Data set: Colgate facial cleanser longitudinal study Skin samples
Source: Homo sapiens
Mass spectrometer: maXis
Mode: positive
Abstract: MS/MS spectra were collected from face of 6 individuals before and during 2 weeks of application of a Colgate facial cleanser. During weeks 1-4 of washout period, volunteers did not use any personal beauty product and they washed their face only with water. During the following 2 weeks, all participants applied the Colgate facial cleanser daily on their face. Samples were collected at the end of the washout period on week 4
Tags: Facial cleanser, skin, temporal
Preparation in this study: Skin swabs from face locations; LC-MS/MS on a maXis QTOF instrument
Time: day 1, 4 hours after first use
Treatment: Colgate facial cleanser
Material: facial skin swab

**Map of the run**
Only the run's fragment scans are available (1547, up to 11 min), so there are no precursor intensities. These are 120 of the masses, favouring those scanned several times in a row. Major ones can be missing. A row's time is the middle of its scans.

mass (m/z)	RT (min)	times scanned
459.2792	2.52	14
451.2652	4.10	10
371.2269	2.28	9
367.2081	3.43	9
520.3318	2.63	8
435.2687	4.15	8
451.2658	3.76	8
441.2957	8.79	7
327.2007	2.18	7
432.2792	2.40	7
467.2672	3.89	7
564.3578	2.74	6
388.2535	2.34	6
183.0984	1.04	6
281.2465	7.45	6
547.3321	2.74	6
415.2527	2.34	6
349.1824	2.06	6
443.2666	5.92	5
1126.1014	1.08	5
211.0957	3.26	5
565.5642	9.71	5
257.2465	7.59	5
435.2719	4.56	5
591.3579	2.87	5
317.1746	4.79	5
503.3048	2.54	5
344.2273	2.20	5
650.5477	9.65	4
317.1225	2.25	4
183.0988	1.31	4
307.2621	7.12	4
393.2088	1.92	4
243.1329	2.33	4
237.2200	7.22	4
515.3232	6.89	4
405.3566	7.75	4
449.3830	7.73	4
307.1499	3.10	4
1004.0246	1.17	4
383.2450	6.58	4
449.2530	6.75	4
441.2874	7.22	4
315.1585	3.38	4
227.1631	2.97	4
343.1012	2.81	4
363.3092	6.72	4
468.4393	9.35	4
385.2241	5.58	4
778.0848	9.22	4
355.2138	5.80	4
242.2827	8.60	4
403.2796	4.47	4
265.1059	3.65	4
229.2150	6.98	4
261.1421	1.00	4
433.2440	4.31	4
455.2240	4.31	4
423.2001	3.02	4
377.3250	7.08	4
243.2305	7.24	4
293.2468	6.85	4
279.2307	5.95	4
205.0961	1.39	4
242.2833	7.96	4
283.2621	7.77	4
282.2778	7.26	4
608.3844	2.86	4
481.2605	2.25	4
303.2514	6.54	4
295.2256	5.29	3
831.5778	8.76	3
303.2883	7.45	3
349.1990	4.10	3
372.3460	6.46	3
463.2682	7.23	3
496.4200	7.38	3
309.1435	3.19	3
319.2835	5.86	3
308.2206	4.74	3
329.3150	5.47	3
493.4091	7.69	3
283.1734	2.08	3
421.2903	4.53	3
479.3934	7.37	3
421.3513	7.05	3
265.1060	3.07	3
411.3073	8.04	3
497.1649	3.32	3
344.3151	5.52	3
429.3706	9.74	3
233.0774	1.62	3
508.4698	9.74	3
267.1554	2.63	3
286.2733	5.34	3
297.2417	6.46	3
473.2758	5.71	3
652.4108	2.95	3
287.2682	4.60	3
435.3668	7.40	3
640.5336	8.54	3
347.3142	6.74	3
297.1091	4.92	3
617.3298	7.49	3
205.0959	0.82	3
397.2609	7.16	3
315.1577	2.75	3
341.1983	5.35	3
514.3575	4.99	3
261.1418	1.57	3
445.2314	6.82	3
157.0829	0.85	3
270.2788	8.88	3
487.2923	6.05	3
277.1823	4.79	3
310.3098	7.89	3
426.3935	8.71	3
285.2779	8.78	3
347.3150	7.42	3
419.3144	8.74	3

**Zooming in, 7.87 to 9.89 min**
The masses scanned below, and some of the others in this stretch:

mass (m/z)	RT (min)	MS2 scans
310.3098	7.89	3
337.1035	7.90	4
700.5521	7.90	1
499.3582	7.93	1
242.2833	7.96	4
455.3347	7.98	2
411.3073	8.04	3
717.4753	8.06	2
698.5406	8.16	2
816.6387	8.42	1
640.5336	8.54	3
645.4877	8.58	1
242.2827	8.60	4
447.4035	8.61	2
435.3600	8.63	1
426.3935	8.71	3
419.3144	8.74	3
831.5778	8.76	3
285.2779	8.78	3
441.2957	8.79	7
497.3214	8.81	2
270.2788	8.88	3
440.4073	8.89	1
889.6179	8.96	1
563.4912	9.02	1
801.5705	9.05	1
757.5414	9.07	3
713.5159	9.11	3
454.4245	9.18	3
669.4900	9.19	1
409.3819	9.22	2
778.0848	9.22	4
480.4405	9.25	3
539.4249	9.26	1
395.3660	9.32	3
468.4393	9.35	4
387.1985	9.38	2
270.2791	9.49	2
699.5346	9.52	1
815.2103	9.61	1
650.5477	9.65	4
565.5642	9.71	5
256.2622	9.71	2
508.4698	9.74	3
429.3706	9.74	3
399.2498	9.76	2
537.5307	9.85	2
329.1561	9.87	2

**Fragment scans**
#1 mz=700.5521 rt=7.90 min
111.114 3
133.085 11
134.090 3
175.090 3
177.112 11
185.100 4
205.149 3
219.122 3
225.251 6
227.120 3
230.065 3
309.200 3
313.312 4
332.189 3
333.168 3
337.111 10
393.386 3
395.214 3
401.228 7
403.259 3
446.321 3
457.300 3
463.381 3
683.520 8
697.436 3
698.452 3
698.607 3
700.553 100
Ion formula C36H78NO11+; adduct and structure open. A better scan would help confirm this.

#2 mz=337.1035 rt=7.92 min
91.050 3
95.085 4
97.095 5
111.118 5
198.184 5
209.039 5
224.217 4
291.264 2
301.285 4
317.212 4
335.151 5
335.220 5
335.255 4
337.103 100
Ion formula probably C18H18NaO5+. A better scan would help confirm this.

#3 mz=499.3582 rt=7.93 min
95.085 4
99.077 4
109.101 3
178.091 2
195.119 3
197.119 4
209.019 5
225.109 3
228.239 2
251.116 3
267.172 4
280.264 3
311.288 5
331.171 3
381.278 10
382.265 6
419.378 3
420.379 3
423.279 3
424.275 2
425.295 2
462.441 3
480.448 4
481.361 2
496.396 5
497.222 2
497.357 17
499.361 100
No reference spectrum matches. Formula: undetermined. Small ions: 109.101 C8H13+, 95.085 C7H11+.

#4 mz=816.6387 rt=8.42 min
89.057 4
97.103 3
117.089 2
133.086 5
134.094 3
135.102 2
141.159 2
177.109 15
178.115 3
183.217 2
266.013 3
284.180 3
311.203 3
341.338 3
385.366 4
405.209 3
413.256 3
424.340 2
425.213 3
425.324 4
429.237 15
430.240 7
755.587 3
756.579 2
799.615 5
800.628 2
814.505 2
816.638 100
Ion formula probably C42H90NO13+.

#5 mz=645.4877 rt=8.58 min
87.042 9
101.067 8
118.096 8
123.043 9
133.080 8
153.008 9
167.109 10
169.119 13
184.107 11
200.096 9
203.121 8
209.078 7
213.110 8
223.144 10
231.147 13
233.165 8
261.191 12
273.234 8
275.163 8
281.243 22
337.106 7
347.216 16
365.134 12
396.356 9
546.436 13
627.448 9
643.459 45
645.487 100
Ion formula probably C34H70NaO9+. Another ion of the same compound would help confirm this.

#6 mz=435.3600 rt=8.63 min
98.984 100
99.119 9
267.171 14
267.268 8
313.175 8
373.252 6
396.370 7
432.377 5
Tentatively Tris(2-ethylhexyl)phosphate, CCCCC(CC)COP(=O)(OCC(CC)CCCC)OCC(CC)CCCC or a related isomer (C24H51O4P, [M+H]+). (p = 0.51). Class: Organic phosphoric acids and derivatives.
Fragment ions: 98.984 H4O4P+; 267.171 C12H28O4P+ loss of C12H24; 267.268 C18H35O+
Candidates for C24H51O4P [M+H]+, with the chance of each: Tris(2-ethylhexyl)phosphate, CCCCC(CC)COP(=O)(OCC(CC)CCCC)OCC(CC)CCCC 0.43; didodecyl hydrogen phosphate, CCCCCCCCCCCCOP(=O)(O)OCCCCCCCCCCCC 0.08; trioctyl phosphate, CCCCCCCCOP(=O)(OCCCCCCCC)OCCCCCCCC 0.04; not listed 0.45

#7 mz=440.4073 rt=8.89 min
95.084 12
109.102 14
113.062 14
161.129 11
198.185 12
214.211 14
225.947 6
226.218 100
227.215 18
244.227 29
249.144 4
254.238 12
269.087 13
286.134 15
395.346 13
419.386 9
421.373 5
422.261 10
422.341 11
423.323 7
C27H54NO3+; most likely C27H53NO3 as [M+H]+. No structure assigned. (p = 0.72).
Fragment ions: 109.102 C8H13+; 198.185 C12H24NO+; 226.218 C14H28NO+; 244.227 C14H30NO2+ loss of C13H24O

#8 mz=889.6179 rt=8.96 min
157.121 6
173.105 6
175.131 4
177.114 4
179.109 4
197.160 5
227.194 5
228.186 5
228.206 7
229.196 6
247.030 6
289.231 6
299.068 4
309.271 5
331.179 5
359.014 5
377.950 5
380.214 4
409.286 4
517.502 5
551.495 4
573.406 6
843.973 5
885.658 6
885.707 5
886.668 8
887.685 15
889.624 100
Ion formula C46H90NaO14+; adduct and structure open. Another ion of the same compound would help confirm this.

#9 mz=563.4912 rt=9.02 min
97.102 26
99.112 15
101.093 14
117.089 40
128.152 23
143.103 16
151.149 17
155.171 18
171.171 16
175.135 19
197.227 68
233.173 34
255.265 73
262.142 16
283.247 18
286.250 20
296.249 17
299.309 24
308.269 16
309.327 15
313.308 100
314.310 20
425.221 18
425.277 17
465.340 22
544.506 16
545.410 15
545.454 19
Ion formula probably C32H67O7+. A better scan would help confirm this. Much of the strong signal is not assigned to this ion.

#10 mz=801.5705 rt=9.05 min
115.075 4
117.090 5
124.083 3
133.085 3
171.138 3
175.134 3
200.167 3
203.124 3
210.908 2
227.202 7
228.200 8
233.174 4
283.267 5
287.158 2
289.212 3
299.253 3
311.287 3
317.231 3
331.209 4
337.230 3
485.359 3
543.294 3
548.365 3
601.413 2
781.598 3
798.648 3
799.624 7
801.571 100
Ion formula probably C42H82NaO12+. A better scan would help confirm this.

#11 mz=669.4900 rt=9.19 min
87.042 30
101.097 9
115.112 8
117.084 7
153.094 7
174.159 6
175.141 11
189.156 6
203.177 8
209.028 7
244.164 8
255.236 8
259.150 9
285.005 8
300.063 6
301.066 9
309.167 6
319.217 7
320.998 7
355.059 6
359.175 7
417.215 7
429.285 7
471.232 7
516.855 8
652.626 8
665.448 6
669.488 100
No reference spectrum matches. Formula: undetermined. Small ions: 174.159 C8H20N3O+, 101.097 C6H13O+.

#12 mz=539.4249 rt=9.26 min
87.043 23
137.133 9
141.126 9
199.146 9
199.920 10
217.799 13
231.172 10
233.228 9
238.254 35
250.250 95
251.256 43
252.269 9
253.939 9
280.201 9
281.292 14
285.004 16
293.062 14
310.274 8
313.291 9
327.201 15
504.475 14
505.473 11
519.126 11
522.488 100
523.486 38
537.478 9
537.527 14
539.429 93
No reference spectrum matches. Formula: undetermined. Small ions: 137.133 C10H17+, 87.043 C4H7O2+.

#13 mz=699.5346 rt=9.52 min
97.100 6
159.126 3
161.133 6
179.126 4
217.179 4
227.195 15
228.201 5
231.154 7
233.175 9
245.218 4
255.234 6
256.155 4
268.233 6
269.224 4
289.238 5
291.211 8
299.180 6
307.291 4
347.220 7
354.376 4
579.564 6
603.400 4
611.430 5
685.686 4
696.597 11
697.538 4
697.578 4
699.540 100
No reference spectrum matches. Formula: undetermined. Small ions: 161.133 C12H17+, 97.100 C7H13+.

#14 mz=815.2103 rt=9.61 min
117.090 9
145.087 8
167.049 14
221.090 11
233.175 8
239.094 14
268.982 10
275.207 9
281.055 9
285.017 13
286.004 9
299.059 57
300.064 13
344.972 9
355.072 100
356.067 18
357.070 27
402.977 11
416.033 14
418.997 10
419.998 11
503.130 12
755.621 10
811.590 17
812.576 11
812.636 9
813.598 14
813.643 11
Likely siloxane background ion. A better scan would help confirm this. (p = 0.93)

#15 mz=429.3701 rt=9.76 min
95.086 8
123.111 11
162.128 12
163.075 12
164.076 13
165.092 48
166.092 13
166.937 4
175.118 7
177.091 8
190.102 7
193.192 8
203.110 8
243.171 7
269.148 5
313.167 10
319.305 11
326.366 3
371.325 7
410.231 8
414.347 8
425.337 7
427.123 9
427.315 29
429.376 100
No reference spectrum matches. Formula: undetermined. Small ions: 162.128 C11H16N+, 95.086 C7H11+.

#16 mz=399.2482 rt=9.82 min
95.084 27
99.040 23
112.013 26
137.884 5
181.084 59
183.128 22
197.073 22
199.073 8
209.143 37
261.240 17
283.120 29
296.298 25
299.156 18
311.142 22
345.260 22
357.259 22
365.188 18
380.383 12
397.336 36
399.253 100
Ion formula probably C18H40O7P+. A better scan would help confirm this. Much of the strong signal is not assigned to this ion.

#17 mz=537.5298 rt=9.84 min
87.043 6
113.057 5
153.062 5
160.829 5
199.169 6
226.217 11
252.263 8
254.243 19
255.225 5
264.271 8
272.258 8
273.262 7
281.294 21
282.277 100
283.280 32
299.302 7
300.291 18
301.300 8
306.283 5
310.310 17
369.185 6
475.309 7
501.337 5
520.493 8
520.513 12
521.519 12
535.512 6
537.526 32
Ion formula probably C34H69N2O2+. A better scan would help confirm this. (p = 0.77).
Fragment ions: 87.043 C4H7O2+; 199.169 C12H23O2+; 226.217 C14H28NO+; 272.258 C16H34NO2+; 281.294 C18H37N2+; 282.277 C18H36NO+; 300.291 C18H38NO2+; 310.310 C20H40NO+
Candidates for C34H68N2O2 [M+H]+, with the chance of each: N-[2-(hexadecanoylamino)ethyl]hexadecanamide, CCCCCCCCCCCCCCCC(=O)NCCNC(=O)CCCCCCCCCCCCCCC 0.13; 18-(hexadecanoylamino)octadecanamide, CCCCCCCCCCCCCCCC(=O)NCCCCCCCCCCCCCCCCCC(N)=O 0.05; 2-hexyl-N-[2-(2-hexyldecanoylamino)ethyl]decanamide, CCCCCCCCC(CCCCCC)C(=O)NCCNC(=O)C(CCCCCC)CCCCCCCC 0.03; not listed 0.79

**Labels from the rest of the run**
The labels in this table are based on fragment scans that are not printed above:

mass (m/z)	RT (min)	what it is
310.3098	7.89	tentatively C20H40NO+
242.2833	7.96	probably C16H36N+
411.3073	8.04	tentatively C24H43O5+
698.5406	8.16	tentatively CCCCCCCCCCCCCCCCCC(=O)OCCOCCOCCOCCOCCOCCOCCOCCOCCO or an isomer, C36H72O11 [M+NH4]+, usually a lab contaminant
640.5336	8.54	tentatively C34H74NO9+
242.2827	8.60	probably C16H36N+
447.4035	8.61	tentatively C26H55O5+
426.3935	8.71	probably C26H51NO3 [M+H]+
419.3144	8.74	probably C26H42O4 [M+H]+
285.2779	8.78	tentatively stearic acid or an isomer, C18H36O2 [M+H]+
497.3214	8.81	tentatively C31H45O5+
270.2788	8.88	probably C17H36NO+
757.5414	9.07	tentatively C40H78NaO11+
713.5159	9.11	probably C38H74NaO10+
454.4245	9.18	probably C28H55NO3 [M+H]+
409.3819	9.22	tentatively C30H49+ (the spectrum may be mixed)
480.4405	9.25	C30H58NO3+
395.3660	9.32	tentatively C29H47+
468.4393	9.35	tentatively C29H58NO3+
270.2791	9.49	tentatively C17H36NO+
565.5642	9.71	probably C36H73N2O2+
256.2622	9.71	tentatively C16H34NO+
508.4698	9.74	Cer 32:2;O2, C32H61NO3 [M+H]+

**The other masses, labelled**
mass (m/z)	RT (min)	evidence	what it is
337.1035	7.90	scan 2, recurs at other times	tentatively C18H18NaO5+ (perhaps background, or a peak's tail)
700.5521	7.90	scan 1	probably C36H78NO11+
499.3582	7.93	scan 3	unknown
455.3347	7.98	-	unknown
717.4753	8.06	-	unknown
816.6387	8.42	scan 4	tentatively C42H90NO13+
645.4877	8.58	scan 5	tentatively C34H70NaO9+
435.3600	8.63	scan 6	tentatively Tris(2-ethylhexyl)phosphate or an isomer, C24H51O4P [M+H]+, usually a lab contaminant
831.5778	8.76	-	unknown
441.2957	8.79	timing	probably [M+Na]+ of the molecule that gives 419.3144 (C26H42O4)
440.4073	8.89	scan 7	probably C27H53NO3 [M+H]+
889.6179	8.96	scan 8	probably C46H90NaO14+
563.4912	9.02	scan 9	tentatively C32H67O7+ (the spectrum may be mixed)
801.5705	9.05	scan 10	tentatively C42H82NaO12+
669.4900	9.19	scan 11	unknown
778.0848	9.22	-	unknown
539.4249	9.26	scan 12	unknown
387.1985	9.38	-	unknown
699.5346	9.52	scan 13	unknown
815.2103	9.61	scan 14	probably a siloxane background ion
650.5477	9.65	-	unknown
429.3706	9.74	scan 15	unknown
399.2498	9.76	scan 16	tentatively C18H40O7P+ (the spectrum may be mixed)
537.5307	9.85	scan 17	tentatively C34H69N2O2+
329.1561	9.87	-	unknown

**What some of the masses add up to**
- At 8.74 min, 2 masses probably come from one molecule, C26H42O4: 419.3144 [M+H]+ and 441.2957 [M+Na]+.